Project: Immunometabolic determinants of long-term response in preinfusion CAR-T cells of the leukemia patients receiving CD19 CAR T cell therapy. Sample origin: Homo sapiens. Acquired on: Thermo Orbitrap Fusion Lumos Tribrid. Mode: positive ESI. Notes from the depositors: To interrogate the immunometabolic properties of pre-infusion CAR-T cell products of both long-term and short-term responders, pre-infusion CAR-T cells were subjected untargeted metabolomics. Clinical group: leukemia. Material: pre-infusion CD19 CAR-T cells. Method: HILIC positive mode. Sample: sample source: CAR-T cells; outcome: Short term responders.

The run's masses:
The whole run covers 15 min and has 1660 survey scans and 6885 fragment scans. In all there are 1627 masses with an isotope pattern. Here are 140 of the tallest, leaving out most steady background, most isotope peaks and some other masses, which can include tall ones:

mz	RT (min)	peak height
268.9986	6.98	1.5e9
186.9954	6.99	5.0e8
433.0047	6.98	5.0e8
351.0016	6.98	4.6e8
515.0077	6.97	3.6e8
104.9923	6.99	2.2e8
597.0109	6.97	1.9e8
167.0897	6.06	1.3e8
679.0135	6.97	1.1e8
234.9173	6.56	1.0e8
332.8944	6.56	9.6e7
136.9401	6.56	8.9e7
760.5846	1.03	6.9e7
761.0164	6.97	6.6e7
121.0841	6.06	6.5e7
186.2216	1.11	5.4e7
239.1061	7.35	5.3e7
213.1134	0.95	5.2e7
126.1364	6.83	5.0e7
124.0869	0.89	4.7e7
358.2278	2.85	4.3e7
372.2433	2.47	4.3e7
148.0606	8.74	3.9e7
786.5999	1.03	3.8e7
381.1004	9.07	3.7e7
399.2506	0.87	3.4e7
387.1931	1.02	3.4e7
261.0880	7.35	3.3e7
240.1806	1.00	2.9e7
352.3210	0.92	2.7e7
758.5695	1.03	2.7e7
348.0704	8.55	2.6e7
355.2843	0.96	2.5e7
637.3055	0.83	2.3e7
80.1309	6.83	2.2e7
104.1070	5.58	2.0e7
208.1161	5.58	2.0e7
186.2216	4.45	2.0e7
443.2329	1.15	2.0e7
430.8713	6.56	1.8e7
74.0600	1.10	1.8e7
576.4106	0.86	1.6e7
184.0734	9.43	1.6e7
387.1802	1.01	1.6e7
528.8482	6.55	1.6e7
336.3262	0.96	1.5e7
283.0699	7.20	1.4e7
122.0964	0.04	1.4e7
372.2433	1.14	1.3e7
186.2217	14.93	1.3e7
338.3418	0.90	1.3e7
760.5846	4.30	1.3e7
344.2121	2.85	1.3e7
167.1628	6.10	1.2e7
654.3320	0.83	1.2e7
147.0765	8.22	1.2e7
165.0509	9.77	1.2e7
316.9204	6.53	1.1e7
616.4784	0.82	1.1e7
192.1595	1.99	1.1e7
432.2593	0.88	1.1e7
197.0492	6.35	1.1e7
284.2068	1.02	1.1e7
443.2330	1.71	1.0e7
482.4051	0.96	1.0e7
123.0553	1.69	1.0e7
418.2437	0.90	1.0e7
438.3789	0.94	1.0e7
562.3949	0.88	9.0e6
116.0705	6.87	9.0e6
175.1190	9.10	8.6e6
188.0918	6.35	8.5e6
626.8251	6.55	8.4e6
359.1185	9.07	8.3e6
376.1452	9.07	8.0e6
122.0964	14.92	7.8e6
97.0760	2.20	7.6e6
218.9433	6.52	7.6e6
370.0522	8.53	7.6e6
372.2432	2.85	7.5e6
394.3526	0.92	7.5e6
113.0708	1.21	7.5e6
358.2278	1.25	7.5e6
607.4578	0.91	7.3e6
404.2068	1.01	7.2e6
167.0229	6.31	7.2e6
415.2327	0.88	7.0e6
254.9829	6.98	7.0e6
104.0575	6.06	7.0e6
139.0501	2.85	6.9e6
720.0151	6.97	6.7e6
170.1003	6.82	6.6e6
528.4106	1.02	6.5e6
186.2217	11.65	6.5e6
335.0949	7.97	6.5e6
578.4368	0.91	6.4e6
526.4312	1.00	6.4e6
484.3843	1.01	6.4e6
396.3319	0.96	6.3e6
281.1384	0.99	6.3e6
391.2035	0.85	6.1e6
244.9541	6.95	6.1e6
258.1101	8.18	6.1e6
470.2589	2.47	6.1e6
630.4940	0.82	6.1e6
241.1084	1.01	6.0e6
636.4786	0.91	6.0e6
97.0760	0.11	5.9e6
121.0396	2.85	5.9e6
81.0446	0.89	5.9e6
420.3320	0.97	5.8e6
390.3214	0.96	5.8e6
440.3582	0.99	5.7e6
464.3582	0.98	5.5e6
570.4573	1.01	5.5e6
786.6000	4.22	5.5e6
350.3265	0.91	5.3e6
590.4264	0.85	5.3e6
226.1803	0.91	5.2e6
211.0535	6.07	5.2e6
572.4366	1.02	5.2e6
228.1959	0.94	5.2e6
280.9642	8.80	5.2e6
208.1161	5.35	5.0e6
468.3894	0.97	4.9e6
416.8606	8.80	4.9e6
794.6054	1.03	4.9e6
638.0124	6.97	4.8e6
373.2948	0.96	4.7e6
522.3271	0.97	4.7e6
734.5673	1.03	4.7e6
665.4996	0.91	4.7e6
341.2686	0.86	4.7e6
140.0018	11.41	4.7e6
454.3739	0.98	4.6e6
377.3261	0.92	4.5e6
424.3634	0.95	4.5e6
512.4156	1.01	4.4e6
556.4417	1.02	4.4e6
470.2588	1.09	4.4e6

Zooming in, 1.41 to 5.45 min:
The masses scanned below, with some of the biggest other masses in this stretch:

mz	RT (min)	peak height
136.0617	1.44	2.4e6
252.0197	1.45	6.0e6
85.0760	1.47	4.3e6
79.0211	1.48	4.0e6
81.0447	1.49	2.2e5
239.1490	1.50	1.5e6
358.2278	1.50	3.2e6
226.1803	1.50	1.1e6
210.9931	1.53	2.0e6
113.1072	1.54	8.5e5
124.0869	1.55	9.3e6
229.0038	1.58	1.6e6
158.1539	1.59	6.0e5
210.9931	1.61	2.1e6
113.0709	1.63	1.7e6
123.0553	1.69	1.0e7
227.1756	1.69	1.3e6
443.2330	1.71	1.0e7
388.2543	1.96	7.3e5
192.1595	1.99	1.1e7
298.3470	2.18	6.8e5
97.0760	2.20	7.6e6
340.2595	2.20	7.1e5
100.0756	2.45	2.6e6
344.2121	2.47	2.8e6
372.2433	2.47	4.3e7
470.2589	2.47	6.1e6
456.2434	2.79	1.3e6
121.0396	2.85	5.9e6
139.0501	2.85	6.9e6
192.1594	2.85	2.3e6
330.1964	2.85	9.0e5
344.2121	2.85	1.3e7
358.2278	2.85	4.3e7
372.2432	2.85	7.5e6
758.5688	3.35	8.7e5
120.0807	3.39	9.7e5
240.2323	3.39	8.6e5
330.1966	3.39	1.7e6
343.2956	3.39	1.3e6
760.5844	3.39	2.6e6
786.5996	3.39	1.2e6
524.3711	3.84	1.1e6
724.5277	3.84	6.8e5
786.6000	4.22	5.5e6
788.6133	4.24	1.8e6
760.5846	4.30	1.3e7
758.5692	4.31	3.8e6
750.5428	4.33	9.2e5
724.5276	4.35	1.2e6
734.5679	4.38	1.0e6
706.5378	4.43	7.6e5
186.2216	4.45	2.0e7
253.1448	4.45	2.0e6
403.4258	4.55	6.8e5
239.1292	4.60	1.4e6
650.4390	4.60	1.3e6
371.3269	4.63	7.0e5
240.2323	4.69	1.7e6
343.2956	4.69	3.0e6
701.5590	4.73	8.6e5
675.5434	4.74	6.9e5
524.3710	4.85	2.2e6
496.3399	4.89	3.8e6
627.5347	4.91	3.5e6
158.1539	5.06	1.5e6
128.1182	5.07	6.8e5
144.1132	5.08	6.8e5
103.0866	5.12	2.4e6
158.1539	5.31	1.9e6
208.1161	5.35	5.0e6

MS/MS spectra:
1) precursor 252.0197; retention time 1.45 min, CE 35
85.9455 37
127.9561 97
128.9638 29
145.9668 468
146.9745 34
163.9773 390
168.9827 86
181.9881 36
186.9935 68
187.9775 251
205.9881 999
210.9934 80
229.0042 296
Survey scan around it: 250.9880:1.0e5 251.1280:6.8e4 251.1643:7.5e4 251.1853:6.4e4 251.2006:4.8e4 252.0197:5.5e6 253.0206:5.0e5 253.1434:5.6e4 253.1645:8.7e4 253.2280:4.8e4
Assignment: Likely inorganic or metal-containing ion.

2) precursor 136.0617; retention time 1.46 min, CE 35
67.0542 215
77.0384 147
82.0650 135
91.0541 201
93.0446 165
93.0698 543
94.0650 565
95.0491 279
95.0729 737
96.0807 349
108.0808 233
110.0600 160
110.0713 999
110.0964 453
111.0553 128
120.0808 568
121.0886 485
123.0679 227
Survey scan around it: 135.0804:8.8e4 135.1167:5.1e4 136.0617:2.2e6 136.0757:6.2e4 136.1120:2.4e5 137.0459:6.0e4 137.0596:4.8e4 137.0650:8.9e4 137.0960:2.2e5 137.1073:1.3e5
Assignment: Composition C5H6N5+; not identified further. A better scan would help confirm this. Some main peaks are unassigned, so the spectrum may be mixed.

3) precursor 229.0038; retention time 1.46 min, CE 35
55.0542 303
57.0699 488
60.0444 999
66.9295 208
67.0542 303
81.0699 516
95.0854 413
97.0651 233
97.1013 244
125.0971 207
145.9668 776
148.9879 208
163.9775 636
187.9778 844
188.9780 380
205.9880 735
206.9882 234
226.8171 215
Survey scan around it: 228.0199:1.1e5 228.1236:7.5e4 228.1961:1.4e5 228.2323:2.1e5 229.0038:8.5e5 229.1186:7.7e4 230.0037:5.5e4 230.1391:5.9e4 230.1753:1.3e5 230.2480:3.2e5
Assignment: Likely inorganic or metal-containing ion. A better scan would help confirm this.

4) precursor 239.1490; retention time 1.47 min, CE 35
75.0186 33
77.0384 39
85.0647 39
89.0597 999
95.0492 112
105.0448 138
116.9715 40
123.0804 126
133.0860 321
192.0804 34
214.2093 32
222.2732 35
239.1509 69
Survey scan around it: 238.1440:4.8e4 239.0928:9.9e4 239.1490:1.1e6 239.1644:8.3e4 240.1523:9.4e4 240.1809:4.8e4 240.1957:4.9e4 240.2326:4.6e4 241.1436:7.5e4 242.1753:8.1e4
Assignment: Likely pentaethylene glycol, OCCOCCOCCOCCOCCO (C10H22O6, [M+H]+).
Structure candidates for C10H22O6 [M+H]+, most likely first:
  pentaethylene glycol, OCCOCCOCCOCCOCCO, p=77%
  none of these, p=23%
Annotated peaks:
  239.1509 = C10H23O6+ precursor
  133.0860 = C6H13O3+
  123.0804 = C8H11O+
  95.0492 = C6H7O+
  89.0597 = C4H9O2+

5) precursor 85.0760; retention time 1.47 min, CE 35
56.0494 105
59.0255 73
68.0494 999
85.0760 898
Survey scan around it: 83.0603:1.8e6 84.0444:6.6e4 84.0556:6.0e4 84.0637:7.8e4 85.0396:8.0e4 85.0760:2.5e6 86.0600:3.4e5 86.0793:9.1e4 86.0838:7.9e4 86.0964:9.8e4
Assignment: C4H9N2+; most likely C4H8N2 as [M+H]+. No structure assigned.
Annotated peaks:
  85.0760 = C4H9N2+ precursor
  68.0494 = C4H6N+ (loss of NH3)
  56.0494 = C3H6N+ (loss of CH3N)

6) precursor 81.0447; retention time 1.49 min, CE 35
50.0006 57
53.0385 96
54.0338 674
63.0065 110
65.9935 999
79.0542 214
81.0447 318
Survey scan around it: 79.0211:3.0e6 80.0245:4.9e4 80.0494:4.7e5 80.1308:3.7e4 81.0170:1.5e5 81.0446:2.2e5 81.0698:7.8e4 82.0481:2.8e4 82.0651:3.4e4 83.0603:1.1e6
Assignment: C4H5N2+; most likely C4H4N2 as [M+H]+. No structure assigned. The spectrum may be mixed.

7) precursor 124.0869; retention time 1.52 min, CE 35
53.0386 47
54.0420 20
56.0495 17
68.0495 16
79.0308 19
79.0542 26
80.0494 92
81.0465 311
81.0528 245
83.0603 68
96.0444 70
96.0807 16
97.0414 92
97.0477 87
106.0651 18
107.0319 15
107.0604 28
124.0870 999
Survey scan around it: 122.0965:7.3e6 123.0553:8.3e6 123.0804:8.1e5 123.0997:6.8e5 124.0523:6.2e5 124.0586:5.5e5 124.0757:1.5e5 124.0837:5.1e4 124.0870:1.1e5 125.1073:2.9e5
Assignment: C6H10N3+; most likely C6H9N3 as [M+H]+. No structure assigned. The spectrum may be mixed.

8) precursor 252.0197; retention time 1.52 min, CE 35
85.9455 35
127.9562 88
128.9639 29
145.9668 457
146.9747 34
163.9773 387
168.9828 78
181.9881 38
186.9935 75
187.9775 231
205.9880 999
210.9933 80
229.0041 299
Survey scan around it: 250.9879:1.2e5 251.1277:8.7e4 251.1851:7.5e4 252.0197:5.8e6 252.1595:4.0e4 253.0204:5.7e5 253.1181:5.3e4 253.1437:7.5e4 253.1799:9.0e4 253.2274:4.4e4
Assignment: Likely inorganic or metal-containing ion.

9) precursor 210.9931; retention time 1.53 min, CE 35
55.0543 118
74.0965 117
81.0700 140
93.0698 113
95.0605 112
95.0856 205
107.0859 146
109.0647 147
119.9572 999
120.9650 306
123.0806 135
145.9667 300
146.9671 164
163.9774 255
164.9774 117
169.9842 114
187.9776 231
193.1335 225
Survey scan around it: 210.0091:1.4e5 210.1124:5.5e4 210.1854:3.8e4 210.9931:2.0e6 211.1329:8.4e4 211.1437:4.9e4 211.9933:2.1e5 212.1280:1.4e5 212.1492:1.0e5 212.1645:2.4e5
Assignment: Likely inorganic or metal-containing ion. A better scan would help confirm this.

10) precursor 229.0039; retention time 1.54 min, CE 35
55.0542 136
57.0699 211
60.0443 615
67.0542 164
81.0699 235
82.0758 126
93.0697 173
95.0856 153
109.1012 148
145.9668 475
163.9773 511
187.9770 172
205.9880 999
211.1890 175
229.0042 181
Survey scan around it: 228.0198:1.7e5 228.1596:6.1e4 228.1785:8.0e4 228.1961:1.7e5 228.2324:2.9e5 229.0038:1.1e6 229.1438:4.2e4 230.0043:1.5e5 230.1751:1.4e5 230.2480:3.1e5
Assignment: Likely inorganic or metal-containing ion. A better scan would help confirm this.

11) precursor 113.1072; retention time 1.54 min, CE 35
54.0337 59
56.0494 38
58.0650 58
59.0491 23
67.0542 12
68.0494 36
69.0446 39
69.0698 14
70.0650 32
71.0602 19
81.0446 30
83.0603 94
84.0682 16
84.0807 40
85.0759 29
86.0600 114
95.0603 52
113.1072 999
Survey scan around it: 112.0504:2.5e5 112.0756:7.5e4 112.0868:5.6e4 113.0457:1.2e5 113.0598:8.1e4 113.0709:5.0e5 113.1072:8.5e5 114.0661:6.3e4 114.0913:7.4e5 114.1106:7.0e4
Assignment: Composition C6H13N2+; not identified further.
Annotated peaks:
  113.1072 = C6H13N2+ precursor
  85.0759 = C4H9N2+ (loss of C2H4)
  84.0807 = C5H10N+ (loss of CH3N)
  83.0603 = C4H7N2+ (loss of C2H6)
  71.0602 = C3H7N2+ (loss of C3H6)
  70.0650 = C4H8N+ (loss of C2H5N)
  69.0698 = C5H9+ (loss of CH4N2)
  69.0446 = C3H5N2+ (loss of C3H8)
  68.0494 = C4H6N+ (loss of C2H7N)
  67.0542 = C5H7+ (loss of CH6N2)
  58.0650 = C3H8N+ (loss of C3H5N)
  56.0494 = C3H6N+ (loss of C3H7N)
  54.0337 = C3H4N+ (loss of C3H9N)

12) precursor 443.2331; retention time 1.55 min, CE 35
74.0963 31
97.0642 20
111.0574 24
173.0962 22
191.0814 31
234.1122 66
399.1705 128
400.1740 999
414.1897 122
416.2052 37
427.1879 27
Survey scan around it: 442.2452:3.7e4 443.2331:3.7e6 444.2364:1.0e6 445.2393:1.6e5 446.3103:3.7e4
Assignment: Best ion formula, uncertain: C28H31N2O3+. Some main peaks are unassigned, so the spectrum may be mixed.

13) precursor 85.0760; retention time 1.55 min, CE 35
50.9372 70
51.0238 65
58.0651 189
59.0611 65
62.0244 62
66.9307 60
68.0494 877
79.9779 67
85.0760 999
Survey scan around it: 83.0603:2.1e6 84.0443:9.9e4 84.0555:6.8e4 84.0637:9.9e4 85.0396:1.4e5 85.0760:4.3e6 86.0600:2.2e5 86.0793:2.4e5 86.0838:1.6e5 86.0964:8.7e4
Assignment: C4H9N2+; most likely C4H8N2 as [M+H]+. No structure assigned.
Annotated peaks:
  85.0760 = C4H9N2+ precursor
  68.0494 = C4H6N+ (loss of NH3)
  59.0611 = C2H7N2+ (loss of C2H2)
  58.0651 = C3H8N+ (loss of HCN)

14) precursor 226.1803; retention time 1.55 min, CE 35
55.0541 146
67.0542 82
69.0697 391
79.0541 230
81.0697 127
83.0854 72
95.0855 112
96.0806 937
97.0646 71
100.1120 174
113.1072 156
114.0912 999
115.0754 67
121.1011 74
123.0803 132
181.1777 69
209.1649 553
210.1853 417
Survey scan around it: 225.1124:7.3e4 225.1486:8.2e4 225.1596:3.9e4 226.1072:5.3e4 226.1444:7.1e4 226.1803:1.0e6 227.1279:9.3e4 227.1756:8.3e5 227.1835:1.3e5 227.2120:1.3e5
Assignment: C13H24NO2+; most likely C13H23NO2 as [M+H]+. No structure assigned.
Annotated peaks:
  123.0803 = C8H11O+
  121.1011 = C9H13+
  115.0754 = C6H11O2+
  114.0912 = C6H12NO+
  100.1120 = C6H14N+
  97.0646 = C6H9O+
  96.0806 = C6H10N+
  95.0855 = C7H11+
  83.0854 = C6H11+
  81.0697 = C6H9+
  79.0541 = C6H7+
  69.0697 = C5H9+
  67.0542 = C5H7+
  55.0541 = C4H7+

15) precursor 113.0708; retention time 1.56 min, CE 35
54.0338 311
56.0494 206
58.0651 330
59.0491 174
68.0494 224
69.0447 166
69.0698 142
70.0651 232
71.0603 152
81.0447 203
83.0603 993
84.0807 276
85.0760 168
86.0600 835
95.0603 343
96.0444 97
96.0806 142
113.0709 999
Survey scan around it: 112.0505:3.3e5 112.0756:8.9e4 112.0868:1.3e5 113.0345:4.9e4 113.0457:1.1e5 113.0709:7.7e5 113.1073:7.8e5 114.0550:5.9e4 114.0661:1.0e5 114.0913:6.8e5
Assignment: C5H9N2O+; most likely C5H8N2O as [M+H]+. No structure assigned. The spectrum may be mixed.
Annotated peaks:
  113.0709 = C5H9N2O+ precursor
  96.0444 = C5H6NO+ (loss of NH3)
  95.0603 = C5H7N2+ (loss of H2O)
  86.0600 = C4H8NO+ (loss of HCN)
  85.0760 = C4H9N2+ (loss of CO)
  83.0603 = C4H7N2+ (loss of CH2O)
  81.0447 = C4H5N2+ (loss of CH4O)
  71.0603 = C3H7N2+ (loss of C2H2O)
  70.0651 = C4H8N+ (loss of HNCO)
  69.0447 = C3H5N2+ (loss of C2H4O)
  68.0494 = C4H6N+ (loss of CH3NO)
  59.0491 = C3H7O+ (loss of C2H2N2)
  58.0651 = C3H8N+ (loss of C2HNO)
  56.0494 = C3H6N+ (loss of C2H3NO)
  54.0338 = C3H4N+ (loss of C2H5NO)

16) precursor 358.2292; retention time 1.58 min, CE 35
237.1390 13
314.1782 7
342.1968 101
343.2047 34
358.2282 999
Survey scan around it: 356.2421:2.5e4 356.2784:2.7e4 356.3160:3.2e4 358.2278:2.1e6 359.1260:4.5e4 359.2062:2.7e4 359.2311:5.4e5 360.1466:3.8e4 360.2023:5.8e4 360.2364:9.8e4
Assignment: [M]+ of C24H28N3; best candidate, uncertain: CNc1ccc(C(=C2C=CC(=[N+](C)C)C=C2)c2ccc(N(C)C)cc2)cc1. Class: Benzene and substituted derivatives.
Structure candidates for C24H28N3 [M]+, most likely first:
  CNc1ccc(C(=C2C=CC(=[N+](C)C)C=C2)c2ccc(N(C)C)cc2)cc1, p=60%
  none of these, p=40%
Annotated peaks:
  358.2282 = C24H28N3+ precursor
  343.2047 = C23H25N3+•
  342.1968 = C23H24N3+ (loss of CH4)
  237.1390 = C16H17N2+

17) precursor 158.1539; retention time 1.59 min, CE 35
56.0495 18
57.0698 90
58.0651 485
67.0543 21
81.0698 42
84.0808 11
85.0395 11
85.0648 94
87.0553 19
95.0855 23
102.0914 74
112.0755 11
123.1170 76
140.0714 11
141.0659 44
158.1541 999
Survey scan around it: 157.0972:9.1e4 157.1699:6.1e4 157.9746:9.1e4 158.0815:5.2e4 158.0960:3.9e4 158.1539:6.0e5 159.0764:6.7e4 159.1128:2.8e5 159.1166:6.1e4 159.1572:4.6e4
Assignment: [M+H]+ of C9H19NO; best candidate, uncertain: 2,2,6,6-Tetramethyl-4-piperidinol, CC1(C)CC(O)CC(C)(C)N1.
Structure candidates for C9H19NO [M+H]+, most likely first:
  2,2,6,6-Tetramethyl-4-piperidinol, CC1(C)CC(O)CC(C)(C)N1, p=56%
  none of these, p=44%
Annotated peaks:
  158.1541 = C9H20NO+ precursor
  123.1170 = C9H15+ (loss of H2O + NH3)
  102.0914 = C5H12NO+ (loss of C4H8)
  95.0855 = C7H11+
  85.0648 = C5H9O+ (loss of C4H11N)
  81.0698 = C6H9+
  67.0543 = C5H7+
  58.0651 = C3H8N+
  57.0698 = C4H9+

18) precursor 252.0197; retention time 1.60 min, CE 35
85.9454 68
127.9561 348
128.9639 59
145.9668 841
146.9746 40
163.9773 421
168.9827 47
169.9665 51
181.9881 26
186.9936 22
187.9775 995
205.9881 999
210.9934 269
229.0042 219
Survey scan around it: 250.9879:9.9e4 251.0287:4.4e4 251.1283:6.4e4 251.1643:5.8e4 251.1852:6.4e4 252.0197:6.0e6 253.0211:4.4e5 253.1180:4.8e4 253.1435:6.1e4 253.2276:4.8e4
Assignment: Likely inorganic or metal-containing ion.

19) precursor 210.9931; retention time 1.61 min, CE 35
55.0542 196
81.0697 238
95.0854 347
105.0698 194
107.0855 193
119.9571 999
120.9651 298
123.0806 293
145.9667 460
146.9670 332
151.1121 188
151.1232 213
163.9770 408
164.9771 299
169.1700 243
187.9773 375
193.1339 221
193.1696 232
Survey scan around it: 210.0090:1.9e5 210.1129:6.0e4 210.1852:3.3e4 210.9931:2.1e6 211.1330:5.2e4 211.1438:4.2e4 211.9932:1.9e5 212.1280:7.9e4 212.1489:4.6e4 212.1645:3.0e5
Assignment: Likely inorganic or metal-containing ion.

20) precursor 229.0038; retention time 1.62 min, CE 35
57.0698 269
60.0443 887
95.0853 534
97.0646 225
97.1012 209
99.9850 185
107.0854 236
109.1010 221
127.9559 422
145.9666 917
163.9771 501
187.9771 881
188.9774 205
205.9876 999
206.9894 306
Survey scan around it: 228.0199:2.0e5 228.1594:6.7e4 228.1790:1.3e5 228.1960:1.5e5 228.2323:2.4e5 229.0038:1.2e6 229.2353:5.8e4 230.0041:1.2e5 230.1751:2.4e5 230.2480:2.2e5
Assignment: Likely inorganic or metal-containing ion. A better scan would help confirm this.

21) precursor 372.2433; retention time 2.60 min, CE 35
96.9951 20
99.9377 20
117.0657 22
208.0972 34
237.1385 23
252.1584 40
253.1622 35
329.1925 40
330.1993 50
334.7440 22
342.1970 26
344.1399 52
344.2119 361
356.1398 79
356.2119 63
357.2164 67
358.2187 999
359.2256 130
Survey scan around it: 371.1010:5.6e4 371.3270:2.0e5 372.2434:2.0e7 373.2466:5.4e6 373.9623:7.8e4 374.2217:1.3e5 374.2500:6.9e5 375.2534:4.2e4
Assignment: Composition C25H30N3+; not identified further. A better scan would help confirm this. Some main peaks are unassigned, so the spectrum may be mixed.

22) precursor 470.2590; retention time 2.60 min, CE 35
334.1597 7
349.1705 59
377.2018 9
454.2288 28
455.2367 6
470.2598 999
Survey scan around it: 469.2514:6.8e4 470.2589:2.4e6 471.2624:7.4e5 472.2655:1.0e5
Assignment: [M]+ of C33H32N3; a weak lead is victoria blue B, CN(C)c1ccc(C(=C2C=CC(=[N+](C)C)C=C2)c2ccc(Nc3ccccc3)c3ccccc23)cc1 or something close to it.
Structure candidates for C33H32N3 [M]+, most likely first:
  victoria blue B, CN(C)c1ccc(C(=C2C=CC(=[N+](C)C)C=C2)c2ccc(Nc3ccccc3)c3ccccc23)cc1, p=44%
  none of these, p=56%
Annotated peaks:
  470.2598 = C33H32N3+ precursor
  455.2367 = C32H29N3+•
  454.2288 = C32H28N3+ (loss of CH4)
  377.2018 = C27H25N2+ (loss of C6H7N)
  349.1705 = C25H21N2+
  334.1597 = C25H20N+

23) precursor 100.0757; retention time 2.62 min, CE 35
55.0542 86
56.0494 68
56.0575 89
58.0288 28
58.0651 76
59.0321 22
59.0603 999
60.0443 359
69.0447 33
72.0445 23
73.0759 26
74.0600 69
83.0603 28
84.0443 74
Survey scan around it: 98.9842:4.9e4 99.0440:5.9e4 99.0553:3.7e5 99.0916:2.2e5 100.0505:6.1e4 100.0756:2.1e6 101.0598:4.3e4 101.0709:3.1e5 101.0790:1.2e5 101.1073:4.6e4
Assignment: Composition C5H10NO+; not identified further. Some main peaks are unassigned, so the spectrum may be mixed.

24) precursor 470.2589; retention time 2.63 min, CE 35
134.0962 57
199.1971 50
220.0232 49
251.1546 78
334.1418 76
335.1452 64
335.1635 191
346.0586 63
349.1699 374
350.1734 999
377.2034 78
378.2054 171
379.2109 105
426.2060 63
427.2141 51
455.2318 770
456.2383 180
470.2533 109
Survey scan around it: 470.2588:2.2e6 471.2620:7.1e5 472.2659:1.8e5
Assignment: Composition C33H32N3+; not identified further. A better scan would help confirm this.

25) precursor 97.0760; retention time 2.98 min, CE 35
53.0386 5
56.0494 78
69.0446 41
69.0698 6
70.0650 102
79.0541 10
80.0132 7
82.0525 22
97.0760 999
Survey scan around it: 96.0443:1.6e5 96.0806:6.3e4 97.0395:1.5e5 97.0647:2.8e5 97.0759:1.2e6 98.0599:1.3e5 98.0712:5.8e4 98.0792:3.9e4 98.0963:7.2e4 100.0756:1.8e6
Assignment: Composition C5H9N2+; not identified further.
Annotated peaks:
  97.0760 = C5H9N2+ precursor
  70.0650 = C4H8N+ (loss of HCN)
  69.0446 = C3H5N2+ (loss of C2H4)
  56.0494 = C3H6N+ (loss of C2H3N)
  53.0386 = C4H5+ (loss of CH4N2)

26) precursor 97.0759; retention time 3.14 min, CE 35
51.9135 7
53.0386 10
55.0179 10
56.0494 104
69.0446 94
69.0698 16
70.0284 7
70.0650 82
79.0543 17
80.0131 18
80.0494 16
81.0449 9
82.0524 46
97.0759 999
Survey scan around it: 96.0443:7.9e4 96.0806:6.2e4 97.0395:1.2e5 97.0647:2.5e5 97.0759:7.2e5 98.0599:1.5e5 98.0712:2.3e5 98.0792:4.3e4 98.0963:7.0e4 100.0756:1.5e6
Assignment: Composition C5H9N2+; not identified further.
Annotated peaks:
  97.0759 = C5H9N2+ precursor
  81.0449 = C4H5N2+ (loss of CH4)
  80.0494 = C5H6N+ (loss of NH3)
  70.0650 = C4H8N+ (loss of HCN)
  69.0446 = C3H5N2+ (loss of C2H4)
  56.0494 = C3H6N+ (loss of C2H3N)
  53.0386 = C4H5+ (loss of CH4N2)

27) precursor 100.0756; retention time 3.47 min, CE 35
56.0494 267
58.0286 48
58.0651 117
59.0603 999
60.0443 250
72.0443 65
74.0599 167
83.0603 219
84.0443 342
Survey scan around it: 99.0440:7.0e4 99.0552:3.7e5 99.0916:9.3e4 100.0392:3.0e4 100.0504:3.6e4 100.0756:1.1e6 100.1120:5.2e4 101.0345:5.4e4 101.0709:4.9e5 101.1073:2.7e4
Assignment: Composition C5H10NO+; not identified further. Some main peaks are unassigned, so the spectrum may be mixed.

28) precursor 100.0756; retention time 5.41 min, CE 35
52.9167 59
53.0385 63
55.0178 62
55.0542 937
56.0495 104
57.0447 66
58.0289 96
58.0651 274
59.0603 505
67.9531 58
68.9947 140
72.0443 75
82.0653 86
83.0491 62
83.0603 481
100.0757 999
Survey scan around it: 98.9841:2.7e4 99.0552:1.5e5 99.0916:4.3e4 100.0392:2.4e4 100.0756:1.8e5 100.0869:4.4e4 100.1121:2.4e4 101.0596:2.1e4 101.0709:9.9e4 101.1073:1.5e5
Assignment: Composition C5H10NO+; not identified further.
Annotated peaks:
  100.0757 = C5H10NO+ precursor
  83.0491 = C5H7O+ (loss of NH3)
  82.0653 = C5H8N+ (loss of H2O)
  72.0443 = C3H6NO+ (loss of C2H4)
  58.0651 = C3H8N+ (loss of C2H2O)
  58.0289 = C2H4NO+ (loss of C3H6)
  56.0495 = C3H6N+ (loss of C2H4O)
  55.0542 = C4H7+ (loss of CH3NO)
  55.0178 = C3H3O+ (loss of C2H7N)
  53.0385 = C4H5+ (loss of CH5NO)

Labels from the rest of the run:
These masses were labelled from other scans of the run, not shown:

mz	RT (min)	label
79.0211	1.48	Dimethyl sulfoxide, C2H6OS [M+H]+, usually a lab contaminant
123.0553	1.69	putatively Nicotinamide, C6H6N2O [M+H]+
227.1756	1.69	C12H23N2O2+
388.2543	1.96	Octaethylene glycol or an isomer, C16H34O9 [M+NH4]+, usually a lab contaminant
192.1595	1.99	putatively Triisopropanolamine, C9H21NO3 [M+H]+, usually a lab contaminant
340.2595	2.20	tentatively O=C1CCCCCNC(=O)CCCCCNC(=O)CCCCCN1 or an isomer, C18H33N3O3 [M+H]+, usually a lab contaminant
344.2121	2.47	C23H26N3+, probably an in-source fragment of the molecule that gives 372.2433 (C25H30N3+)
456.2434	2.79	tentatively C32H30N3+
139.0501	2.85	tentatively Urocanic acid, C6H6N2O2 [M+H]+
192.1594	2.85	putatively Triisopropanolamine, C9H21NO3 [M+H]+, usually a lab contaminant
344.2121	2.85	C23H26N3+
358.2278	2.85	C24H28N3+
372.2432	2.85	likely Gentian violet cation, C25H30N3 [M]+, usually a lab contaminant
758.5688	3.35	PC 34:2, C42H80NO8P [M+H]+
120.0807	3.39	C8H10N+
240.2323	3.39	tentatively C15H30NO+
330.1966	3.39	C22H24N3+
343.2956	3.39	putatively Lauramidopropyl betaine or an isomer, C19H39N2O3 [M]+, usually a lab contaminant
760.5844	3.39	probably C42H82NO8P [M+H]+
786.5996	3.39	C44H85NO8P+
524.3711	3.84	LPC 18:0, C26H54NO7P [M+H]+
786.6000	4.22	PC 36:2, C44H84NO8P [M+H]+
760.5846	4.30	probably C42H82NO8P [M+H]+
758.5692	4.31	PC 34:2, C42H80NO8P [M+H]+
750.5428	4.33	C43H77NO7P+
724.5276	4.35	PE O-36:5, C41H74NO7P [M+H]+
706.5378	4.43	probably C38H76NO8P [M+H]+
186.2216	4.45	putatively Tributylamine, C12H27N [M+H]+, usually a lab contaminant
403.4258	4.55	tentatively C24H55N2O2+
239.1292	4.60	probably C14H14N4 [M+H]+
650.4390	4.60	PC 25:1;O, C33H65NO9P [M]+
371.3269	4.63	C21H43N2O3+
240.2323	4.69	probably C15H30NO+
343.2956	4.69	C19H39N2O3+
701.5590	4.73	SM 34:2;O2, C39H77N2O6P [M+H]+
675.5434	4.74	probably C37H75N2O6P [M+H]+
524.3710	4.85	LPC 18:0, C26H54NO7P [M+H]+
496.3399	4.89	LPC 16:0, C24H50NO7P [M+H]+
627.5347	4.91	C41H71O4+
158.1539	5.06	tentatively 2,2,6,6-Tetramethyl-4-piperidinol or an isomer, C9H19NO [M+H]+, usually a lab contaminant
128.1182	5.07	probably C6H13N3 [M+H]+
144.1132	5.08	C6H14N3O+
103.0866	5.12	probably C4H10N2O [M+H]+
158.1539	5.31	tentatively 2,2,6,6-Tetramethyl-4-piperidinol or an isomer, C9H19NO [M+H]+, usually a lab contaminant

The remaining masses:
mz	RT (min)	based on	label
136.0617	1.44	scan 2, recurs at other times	probably C5H6N5+ (the spectrum may be mixed) (perhaps background, or a peak's tail)
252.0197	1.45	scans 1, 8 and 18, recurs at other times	probably an inorganic or metal-containing ion (perhaps background, or a peak's tail)
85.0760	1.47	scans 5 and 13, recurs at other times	probably C4H8N2 [M+H]+ (perhaps background, or a peak's tail)
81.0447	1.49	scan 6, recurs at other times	probably C4H4N2 [M+H]+ (the spectrum may be mixed) (perhaps background, or a peak's tail)
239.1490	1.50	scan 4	likely pentaethylene glycol, C10H22O6 [M+H]+, usually a lab contaminant
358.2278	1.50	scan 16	tentatively CNc1ccc(C(=C2C=CC(=[N+](C)C)C=C2)c2ccc(N(C)C)cc2)cc1, C24H28N3 [M]+, usually a lab contaminant
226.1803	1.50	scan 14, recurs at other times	probably C13H23NO2 [M+H]+ (perhaps background, or a peak's tail)
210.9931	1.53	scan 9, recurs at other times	probably an inorganic or metal-containing ion (perhaps background, or a peak's tail)
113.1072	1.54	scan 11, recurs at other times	C6H13N2+ (perhaps background, or a peak's tail)
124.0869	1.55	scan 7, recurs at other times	probably C6H9N3 [M+H]+ (the spectrum may be mixed) (perhaps background, or a peak's tail)
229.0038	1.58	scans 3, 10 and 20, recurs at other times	probably an inorganic or metal-containing ion (perhaps background, or a peak's tail)
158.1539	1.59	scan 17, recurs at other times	tentatively 2,2,6,6-Tetramethyl-4-piperidinol, C9H19NO [M+H]+, usually a lab contaminant (perhaps background, or a peak's tail)
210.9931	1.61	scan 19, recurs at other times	probably an inorganic or metal-containing ion (perhaps background, or a peak's tail)
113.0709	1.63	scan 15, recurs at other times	probably C5H8N2O [M+H]+ (the spectrum may be mixed) (perhaps background, or a peak's tail)
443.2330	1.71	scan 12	tentatively C28H31N2O3+ (the spectrum may be mixed)
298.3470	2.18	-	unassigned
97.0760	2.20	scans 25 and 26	C5H9N2+
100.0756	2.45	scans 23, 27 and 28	probably C5H10NO+ (the spectrum may be mixed)
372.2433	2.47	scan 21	probably C25H30N3+ (the spectrum may be mixed)
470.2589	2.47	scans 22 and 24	tentatively victoria blue B or an isomer, C33H32N3 [M]+
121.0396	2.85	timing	probably [M+H-H2O]+ of the molecule that gives 139.0501 (tentatively Urocanic acid)
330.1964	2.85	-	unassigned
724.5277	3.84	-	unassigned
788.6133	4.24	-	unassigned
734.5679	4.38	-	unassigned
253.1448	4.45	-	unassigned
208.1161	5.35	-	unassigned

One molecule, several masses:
- At 2.85 min, 2 masses probably come from one molecule, tentatively Urocanic acid (C6H6N2O2): 139.0501 [M+H]+ and 121.0396 [M+H-H2O]+.